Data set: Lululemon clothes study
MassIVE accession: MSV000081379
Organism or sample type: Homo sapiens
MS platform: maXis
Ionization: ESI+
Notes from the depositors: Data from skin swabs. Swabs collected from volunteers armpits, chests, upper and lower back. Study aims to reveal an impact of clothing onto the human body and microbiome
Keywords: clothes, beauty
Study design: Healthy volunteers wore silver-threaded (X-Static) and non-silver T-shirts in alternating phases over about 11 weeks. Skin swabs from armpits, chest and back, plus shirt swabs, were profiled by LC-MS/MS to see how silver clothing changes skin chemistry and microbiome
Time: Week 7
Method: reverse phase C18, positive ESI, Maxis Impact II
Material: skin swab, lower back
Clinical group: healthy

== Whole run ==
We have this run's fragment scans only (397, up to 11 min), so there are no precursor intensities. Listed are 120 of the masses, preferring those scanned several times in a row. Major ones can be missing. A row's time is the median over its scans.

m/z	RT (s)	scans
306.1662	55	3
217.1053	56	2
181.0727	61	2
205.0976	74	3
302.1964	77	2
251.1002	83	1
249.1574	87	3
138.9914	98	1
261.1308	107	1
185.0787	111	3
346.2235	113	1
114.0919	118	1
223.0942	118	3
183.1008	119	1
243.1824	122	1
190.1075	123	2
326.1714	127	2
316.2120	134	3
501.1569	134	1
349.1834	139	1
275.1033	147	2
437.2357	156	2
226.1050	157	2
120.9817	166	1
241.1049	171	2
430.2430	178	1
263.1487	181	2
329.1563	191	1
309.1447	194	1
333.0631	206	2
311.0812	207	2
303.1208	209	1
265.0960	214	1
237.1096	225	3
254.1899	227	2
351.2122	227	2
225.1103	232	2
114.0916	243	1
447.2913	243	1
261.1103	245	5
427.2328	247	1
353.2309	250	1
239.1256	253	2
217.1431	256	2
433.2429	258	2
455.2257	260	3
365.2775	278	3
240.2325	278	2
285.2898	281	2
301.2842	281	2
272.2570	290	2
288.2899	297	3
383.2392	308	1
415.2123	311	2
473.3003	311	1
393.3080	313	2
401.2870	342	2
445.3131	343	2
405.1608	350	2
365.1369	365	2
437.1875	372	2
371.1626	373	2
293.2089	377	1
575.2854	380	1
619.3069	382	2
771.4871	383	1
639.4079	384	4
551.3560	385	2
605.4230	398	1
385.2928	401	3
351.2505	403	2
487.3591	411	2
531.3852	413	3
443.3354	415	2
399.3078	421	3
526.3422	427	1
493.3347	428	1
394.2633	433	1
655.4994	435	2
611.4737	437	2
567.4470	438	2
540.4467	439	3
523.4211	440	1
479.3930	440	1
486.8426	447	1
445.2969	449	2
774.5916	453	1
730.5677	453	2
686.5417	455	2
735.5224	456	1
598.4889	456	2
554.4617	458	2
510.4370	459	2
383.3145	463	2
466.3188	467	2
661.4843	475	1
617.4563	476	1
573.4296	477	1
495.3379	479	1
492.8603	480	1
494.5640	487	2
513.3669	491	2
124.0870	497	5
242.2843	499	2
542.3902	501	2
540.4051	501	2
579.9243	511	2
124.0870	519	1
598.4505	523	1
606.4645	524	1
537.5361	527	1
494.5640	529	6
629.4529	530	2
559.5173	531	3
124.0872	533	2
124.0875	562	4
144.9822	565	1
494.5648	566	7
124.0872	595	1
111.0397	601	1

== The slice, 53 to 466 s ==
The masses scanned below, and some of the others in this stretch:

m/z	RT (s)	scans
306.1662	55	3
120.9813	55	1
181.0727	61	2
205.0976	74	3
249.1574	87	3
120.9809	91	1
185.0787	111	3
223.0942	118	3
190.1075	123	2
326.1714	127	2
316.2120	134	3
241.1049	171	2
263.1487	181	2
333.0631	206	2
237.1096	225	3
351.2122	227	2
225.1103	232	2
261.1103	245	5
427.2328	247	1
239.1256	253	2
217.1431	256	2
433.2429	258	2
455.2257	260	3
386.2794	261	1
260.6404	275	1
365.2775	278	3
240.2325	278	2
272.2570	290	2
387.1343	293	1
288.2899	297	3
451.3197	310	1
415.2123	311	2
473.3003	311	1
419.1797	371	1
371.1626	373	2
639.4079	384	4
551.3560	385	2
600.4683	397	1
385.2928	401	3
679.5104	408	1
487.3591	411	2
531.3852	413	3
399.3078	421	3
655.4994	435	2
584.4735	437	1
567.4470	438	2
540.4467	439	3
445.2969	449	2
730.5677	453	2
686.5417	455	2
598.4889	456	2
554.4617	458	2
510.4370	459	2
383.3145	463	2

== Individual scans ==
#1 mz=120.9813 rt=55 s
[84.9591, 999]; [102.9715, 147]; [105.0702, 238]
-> Likely inorganic or metal-containing ion. A better scan would help confirm this.

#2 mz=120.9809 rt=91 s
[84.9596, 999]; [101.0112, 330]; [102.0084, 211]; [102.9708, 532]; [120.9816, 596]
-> Likely inorganic or metal-containing ion. A better scan would help confirm this.

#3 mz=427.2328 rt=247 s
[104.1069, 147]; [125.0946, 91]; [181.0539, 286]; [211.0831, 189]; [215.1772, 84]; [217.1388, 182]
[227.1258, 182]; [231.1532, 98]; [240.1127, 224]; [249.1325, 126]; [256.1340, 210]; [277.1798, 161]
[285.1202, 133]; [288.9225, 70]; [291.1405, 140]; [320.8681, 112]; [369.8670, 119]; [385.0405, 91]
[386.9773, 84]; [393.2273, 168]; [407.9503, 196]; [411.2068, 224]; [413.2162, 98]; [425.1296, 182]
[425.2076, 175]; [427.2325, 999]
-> The ion is C20H36NaO8+. This ion alone may not settle the call.

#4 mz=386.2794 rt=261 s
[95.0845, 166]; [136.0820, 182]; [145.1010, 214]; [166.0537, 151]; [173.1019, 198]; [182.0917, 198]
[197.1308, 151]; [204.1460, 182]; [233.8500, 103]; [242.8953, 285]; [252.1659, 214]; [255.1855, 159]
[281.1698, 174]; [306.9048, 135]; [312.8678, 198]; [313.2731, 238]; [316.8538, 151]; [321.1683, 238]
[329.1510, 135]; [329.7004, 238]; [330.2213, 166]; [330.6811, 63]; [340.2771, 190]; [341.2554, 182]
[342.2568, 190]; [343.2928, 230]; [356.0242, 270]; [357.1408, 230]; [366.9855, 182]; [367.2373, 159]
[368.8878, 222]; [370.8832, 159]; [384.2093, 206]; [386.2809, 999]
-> Mass differences fit CH3NO to 341.2554, CH2O2 to 340.2771. No confident formula. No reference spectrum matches.

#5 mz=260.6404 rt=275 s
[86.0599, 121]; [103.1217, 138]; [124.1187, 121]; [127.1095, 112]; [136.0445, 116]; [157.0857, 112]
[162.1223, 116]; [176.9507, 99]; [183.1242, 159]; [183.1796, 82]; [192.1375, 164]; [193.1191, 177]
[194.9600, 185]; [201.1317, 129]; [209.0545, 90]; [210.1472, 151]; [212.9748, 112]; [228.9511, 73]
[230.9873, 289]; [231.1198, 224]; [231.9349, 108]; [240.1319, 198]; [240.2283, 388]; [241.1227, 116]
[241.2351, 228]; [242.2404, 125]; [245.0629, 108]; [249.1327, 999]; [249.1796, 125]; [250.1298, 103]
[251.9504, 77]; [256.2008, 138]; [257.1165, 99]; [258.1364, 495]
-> No confident formula. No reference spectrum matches.

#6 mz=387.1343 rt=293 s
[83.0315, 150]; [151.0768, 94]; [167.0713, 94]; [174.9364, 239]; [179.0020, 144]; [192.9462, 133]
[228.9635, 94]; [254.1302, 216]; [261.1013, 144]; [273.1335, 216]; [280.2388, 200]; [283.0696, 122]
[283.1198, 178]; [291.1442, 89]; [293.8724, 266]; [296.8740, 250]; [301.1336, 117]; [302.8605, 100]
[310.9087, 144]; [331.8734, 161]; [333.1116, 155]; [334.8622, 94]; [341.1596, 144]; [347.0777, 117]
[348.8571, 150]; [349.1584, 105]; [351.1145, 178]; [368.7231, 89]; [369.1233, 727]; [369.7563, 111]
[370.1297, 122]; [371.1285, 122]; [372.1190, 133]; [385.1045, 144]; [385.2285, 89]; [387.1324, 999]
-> Mass differences fit H2O to 369.1233, 2 H2O to 351.1145, C3H2O3 to 301.1336. No confident formula. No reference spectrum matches.

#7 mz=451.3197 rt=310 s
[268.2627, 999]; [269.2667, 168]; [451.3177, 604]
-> [M+H]+ of C22H46N2O5S; a weak lead is CCCCCCCCCCCCCC(=O)NCCC[N+](C)(C)CC(O)CS(=O)(=O)[O-] or something close to it.
Fragment ions:
  451.3177 C22H47N2O5S+ (precursor)
  268.2627 C17H34NO+ (loss of C5H13NO4S)

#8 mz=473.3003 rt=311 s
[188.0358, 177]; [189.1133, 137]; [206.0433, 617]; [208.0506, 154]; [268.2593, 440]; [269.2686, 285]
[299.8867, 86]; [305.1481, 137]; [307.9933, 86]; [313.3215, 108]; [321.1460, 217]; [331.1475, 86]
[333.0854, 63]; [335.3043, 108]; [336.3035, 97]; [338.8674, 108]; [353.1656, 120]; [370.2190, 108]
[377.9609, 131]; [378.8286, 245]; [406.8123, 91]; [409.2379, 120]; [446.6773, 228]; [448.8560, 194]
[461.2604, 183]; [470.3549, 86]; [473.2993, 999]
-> Appears at about the same time as scan 7, and together they fit one molecule, C22H46N2O5S, as [M+H]+ there and [M+Na]+ here. So this ion is probably C22H46N2NaO5S+.

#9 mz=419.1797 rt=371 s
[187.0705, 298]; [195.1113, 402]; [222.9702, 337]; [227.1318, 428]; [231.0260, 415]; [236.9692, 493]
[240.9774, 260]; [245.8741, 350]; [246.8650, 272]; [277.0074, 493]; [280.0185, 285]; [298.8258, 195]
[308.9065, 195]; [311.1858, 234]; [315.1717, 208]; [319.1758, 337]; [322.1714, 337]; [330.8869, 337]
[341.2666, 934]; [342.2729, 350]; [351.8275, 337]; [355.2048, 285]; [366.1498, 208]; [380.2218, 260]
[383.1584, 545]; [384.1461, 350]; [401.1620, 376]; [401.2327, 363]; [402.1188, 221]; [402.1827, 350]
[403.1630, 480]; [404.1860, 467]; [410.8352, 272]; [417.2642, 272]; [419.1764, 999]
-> Mass differences fit H2O + NH3 to 384.1461, 2 H2O to 383.1584. No confident formula. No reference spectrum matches.

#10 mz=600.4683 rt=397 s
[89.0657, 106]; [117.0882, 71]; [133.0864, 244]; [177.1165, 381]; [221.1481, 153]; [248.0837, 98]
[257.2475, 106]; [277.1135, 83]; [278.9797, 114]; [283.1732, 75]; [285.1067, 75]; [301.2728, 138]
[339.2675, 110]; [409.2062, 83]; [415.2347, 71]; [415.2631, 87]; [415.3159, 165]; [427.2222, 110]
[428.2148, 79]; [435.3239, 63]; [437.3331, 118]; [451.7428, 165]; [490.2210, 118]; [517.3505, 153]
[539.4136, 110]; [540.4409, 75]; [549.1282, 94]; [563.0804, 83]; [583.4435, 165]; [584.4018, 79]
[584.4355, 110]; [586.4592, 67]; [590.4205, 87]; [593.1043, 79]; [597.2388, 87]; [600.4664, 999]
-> The ion is C30H66NO10+.

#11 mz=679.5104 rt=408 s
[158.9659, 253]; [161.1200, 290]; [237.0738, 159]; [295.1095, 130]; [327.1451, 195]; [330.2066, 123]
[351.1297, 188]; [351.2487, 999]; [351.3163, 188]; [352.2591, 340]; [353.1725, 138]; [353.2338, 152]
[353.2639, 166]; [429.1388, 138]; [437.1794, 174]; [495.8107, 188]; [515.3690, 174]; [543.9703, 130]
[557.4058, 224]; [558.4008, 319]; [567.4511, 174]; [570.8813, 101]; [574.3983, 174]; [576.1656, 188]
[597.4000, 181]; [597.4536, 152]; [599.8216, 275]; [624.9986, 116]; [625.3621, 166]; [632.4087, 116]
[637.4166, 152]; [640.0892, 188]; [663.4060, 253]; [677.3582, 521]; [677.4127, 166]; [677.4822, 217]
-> The ion is C38H72NaO8+. This ion alone may not settle the call. Some main peaks are unassigned, so the spectrum may be mixed.

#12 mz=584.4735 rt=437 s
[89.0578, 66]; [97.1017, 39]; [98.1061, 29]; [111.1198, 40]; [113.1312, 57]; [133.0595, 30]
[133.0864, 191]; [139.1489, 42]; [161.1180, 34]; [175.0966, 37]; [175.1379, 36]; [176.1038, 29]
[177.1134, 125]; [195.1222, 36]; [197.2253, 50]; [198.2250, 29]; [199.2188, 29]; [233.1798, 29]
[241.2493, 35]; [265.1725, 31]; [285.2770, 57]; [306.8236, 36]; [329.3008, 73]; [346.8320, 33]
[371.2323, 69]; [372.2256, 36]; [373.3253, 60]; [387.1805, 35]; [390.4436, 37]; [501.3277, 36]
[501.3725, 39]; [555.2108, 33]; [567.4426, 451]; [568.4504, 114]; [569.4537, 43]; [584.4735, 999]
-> [M+NH4]+ of C30H62O9; probably CCCCCCCCCCCCCCOCCOCCOCCOCCOCCOCCOCCOCCO or a near isomer.
Fragment ions:
  584.4735 C30H66NO9+ (precursor)
  567.4426 C30H63O9+ (loss of NH3)
  372.2256 C15H34NO9+
  285.2770 C18H37O2+
  197.2253 C14H29+
  195.1222 C8H19O5+
  177.1134 C8H17O4+
  175.0966 C8H15O4+
  161.1180 C8H17O3+
  139.1489 C10H19+
  133.0864 C6H13O3+
  113.1312 C8H17+
  97.1017 C7H13+

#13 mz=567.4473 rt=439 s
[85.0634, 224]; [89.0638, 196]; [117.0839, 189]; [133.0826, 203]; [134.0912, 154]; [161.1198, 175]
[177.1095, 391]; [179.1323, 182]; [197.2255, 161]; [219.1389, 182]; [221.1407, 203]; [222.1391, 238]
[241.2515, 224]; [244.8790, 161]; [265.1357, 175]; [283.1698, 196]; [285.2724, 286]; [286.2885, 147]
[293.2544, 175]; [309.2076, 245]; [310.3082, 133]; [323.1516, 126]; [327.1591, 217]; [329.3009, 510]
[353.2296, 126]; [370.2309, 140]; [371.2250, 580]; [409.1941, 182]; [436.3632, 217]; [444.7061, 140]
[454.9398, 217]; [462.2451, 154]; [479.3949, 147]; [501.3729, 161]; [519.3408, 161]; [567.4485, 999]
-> Elutes with scan 12, and the two masses fit one molecule, C30H62O9, as [M+NH4]+ there and [M+H]+ here. The ion is then C30H63O9+.

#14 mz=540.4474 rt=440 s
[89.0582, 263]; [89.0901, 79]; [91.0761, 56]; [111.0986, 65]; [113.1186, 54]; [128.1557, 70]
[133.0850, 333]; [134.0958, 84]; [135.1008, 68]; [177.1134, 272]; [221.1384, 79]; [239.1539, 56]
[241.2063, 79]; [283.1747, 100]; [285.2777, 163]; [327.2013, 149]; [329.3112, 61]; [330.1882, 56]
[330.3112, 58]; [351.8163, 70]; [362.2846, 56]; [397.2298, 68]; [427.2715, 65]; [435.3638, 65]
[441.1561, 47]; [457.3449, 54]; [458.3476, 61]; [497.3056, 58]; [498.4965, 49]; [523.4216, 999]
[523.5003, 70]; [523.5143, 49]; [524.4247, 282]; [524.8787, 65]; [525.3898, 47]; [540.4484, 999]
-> Ion formula probably C28H62NO8+.
Chance of each structure for C28H58O8 [M+NH4]+:
  0.38 CCCCCCCCCCCCCCOCCOCCOCCOCCOCCOCCOCCO
  0.62 other
Fragment ions:
  540.4484 C28H62NO8+ (precursor)
  523.4216 C28H59O8+ (loss of NH3)
  435.3638 C24H51O6+ (loss of C4H11NO2)
  327.2013 C14H31O8+
  285.2777 C18H37O2+
  283.1747 C12H27O7+
  135.1008 C6H15O3+
  91.0761 C4H11O2+

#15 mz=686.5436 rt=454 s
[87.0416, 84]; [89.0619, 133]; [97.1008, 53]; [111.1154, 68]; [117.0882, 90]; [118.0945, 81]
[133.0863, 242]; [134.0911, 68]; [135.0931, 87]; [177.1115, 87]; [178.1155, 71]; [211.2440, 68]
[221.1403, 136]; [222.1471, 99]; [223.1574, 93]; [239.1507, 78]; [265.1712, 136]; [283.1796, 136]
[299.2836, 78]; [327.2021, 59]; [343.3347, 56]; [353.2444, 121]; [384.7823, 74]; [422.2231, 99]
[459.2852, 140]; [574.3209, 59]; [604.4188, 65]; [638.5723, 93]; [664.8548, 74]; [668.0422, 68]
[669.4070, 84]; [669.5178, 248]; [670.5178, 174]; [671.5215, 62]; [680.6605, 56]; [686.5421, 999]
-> Ion formula probably C35H76NO11+. A better scan would help confirm this.
Fragment ions:
  686.5421 C35H76NO11+ (precursor)
  670.5178 C34H72NO11+ (loss of CH4)
  669.5178 C35H73O11+ (loss of NH3)
  459.2852 C20H43O11+
  353.2444 C24H33O2+
  343.3347 C25H43+
  327.2021 C14H31O8+
  239.1507 C10H23O6+
  222.1471 C13H20NO2+
  221.1403 C10H21O5+
  211.2440 C15H31+
  177.1115 C8H17O4+
  133.0863 C6H13O3+
  111.1154 C8H15+
  97.1008 C7H13+

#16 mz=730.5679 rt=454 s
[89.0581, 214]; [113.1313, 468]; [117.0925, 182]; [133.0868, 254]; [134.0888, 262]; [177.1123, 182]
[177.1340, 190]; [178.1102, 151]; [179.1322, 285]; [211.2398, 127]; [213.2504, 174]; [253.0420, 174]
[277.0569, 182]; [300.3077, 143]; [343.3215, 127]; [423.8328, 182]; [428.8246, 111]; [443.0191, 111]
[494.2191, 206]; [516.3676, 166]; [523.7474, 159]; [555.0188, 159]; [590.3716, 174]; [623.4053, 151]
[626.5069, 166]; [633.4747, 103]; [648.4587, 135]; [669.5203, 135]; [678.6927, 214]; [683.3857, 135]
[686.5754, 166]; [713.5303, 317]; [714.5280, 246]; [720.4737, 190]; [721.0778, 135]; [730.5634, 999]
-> Ion formula probably C37H80NO12+. A better scan would help confirm this.

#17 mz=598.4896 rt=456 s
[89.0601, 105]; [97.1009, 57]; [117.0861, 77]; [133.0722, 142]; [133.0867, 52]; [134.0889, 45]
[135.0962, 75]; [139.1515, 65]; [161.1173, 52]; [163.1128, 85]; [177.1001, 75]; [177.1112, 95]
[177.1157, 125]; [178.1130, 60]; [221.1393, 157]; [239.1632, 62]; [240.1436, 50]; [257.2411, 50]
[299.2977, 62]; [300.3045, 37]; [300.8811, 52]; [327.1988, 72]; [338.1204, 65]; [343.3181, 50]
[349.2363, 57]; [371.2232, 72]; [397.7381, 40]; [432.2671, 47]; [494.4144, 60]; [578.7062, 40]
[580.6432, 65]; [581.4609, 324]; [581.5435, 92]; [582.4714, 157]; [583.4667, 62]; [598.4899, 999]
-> Ion formula probably C31H68NO9+. A better scan would help confirm this.
Fragment ions:
  598.4899 C31H68NO9+ (precursor)
  581.4609 C31H65O9+ (loss of NH3)
  299.2977 C19H39O2+
  240.1436 C9H22NO6+
  239.1632 C14H23O3+
  163.1128 C11H15O+
  161.1173 C8H17O3+
  97.1009 C7H13+

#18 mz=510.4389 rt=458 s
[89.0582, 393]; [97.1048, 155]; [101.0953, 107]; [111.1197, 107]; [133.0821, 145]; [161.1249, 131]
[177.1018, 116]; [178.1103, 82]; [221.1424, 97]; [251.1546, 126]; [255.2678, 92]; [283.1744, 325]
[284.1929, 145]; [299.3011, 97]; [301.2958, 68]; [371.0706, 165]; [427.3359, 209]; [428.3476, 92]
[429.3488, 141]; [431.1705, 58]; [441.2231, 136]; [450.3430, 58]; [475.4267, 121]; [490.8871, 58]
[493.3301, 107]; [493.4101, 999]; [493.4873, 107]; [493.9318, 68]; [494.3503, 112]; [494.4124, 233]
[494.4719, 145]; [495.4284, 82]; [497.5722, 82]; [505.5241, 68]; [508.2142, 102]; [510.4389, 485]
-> The ion is C27H60NO7+. A better scan would help confirm this.

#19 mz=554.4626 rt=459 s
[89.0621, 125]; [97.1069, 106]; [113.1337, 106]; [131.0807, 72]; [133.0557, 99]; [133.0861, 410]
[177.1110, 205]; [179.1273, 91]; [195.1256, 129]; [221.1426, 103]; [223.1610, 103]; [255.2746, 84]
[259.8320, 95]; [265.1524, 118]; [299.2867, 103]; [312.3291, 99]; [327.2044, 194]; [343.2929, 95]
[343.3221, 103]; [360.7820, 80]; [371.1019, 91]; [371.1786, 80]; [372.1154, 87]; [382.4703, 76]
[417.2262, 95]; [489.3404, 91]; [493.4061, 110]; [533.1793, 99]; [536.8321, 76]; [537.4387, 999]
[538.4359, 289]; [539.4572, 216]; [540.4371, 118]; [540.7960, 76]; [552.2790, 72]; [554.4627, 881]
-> The ion is C29H64NO8+. Class: Organooxygen compounds. A better scan would help confirm this.
Fragment ions:
  554.4627 C29H64NO8+ (precursor)
  538.4359 C28H60NO8+ (loss of CH4)
  537.4387 C29H61O8+ (loss of NH3)
  493.4061 C27H57O7+ (loss of C2H7NO)
  327.2044 C14H31O8+
  179.1273 C8H19O4+
  113.1337 C8H17+

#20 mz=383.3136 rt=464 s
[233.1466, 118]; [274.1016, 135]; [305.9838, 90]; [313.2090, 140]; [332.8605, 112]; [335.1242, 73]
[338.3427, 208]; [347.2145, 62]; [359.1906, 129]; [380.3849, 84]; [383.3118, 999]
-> The ion is C21H44NaO4+. This ion alone may not settle the call.

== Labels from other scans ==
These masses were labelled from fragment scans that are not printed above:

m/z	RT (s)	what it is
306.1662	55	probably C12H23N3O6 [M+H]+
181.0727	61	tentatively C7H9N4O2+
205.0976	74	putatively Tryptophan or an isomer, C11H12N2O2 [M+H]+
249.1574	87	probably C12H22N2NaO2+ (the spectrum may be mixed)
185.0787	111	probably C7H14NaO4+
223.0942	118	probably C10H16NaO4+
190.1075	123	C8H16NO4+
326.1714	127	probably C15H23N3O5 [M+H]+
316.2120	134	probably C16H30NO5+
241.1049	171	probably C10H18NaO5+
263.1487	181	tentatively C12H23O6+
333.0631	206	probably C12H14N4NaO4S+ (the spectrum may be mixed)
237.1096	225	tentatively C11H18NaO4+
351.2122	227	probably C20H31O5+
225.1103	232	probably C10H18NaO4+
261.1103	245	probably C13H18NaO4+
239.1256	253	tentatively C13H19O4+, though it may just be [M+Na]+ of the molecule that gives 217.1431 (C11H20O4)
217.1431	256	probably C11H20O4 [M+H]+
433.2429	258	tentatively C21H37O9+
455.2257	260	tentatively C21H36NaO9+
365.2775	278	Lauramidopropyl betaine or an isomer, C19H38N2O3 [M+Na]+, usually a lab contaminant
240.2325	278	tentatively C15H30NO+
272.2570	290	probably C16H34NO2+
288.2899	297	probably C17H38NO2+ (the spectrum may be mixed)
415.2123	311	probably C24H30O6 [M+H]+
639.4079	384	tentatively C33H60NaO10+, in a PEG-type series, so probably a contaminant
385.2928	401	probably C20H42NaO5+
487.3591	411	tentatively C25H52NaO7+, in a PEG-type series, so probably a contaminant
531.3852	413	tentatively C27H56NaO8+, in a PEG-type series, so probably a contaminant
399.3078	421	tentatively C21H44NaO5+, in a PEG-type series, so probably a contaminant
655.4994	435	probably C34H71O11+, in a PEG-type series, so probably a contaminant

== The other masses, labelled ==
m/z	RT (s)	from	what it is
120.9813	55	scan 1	probably an inorganic or metal-containing ion
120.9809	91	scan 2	probably an inorganic or metal-containing ion
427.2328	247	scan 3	probably C20H36NaO8+
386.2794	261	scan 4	unknown
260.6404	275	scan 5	unknown
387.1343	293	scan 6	unknown
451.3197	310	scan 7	tentatively CCCCCCCCCCCCCC(=O)NCCC[N+](C)(C)CC(O)CS(=O)(=O)[O-] or an isomer, C22H46N2O5S [M+H]+, usually a lab contaminant
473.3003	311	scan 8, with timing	probably [M+Na]+ of the molecule that gives 451.3197 (C22H46N2O5S), usually a lab contaminant
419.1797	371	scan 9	unknown
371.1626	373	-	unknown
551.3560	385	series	probably an ethoxylated polymer, one of a series 44.026 Da apart in neutral mass
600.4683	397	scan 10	probably C30H66NO10+, in a PEG-type series, so probably a contaminant
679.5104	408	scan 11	probably C38H72NaO8+ (the spectrum may be mixed)
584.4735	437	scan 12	likely CCCCCCCCCCCCCCOCCOCCOCCOCCOCCOCCOCCOCCO or an isomer, C30H62O9 [M+NH4]+, usually a lab contaminant
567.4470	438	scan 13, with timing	probably [M+H]+ of the molecule that gives 584.4735 (likely CCCCCCCCCCCCCCOCCOCCOCCOCCOCCOCCOCCOCCO or an isomer), usually a lab contaminant
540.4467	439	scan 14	tentatively C28H62NO8+
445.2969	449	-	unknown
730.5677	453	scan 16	tentatively C37H80NO12+, in a PEG-type series, so probably a contaminant
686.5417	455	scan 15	tentatively C35H76NO11+, in a PEG-type series, so probably a contaminant
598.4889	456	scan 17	tentatively C31H68NO9+, in a PEG-type series, so probably a contaminant
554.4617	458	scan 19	probably C29H64NO8+, in a PEG-type series, so probably a contaminant
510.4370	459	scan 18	probably C27H60NO7+, in a PEG-type series, so probably a contaminant
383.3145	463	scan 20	probably C21H44NaO4+

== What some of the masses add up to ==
- At 310 s, 2 masses probably come from one molecule, tentatively CCCCCCCCCCCCCC(=O)NCCC[N+](C)(C)CC(O)CS(=O)(=O)[O-] or an isomer (C22H46N2O5S), usually a lab contaminant: 451.3197 [M+H]+ and 473.3003 [M+Na]+.
- At 437 s, 2 masses probably come from one molecule, likely CCCCCCCCCCCCCCOCCOCCOCCOCCOCCOCCOCCOCCO or an isomer (C30H62O9), usually a lab contaminant: 584.4735 [M+NH4]+ and 567.4470 [M+H]+.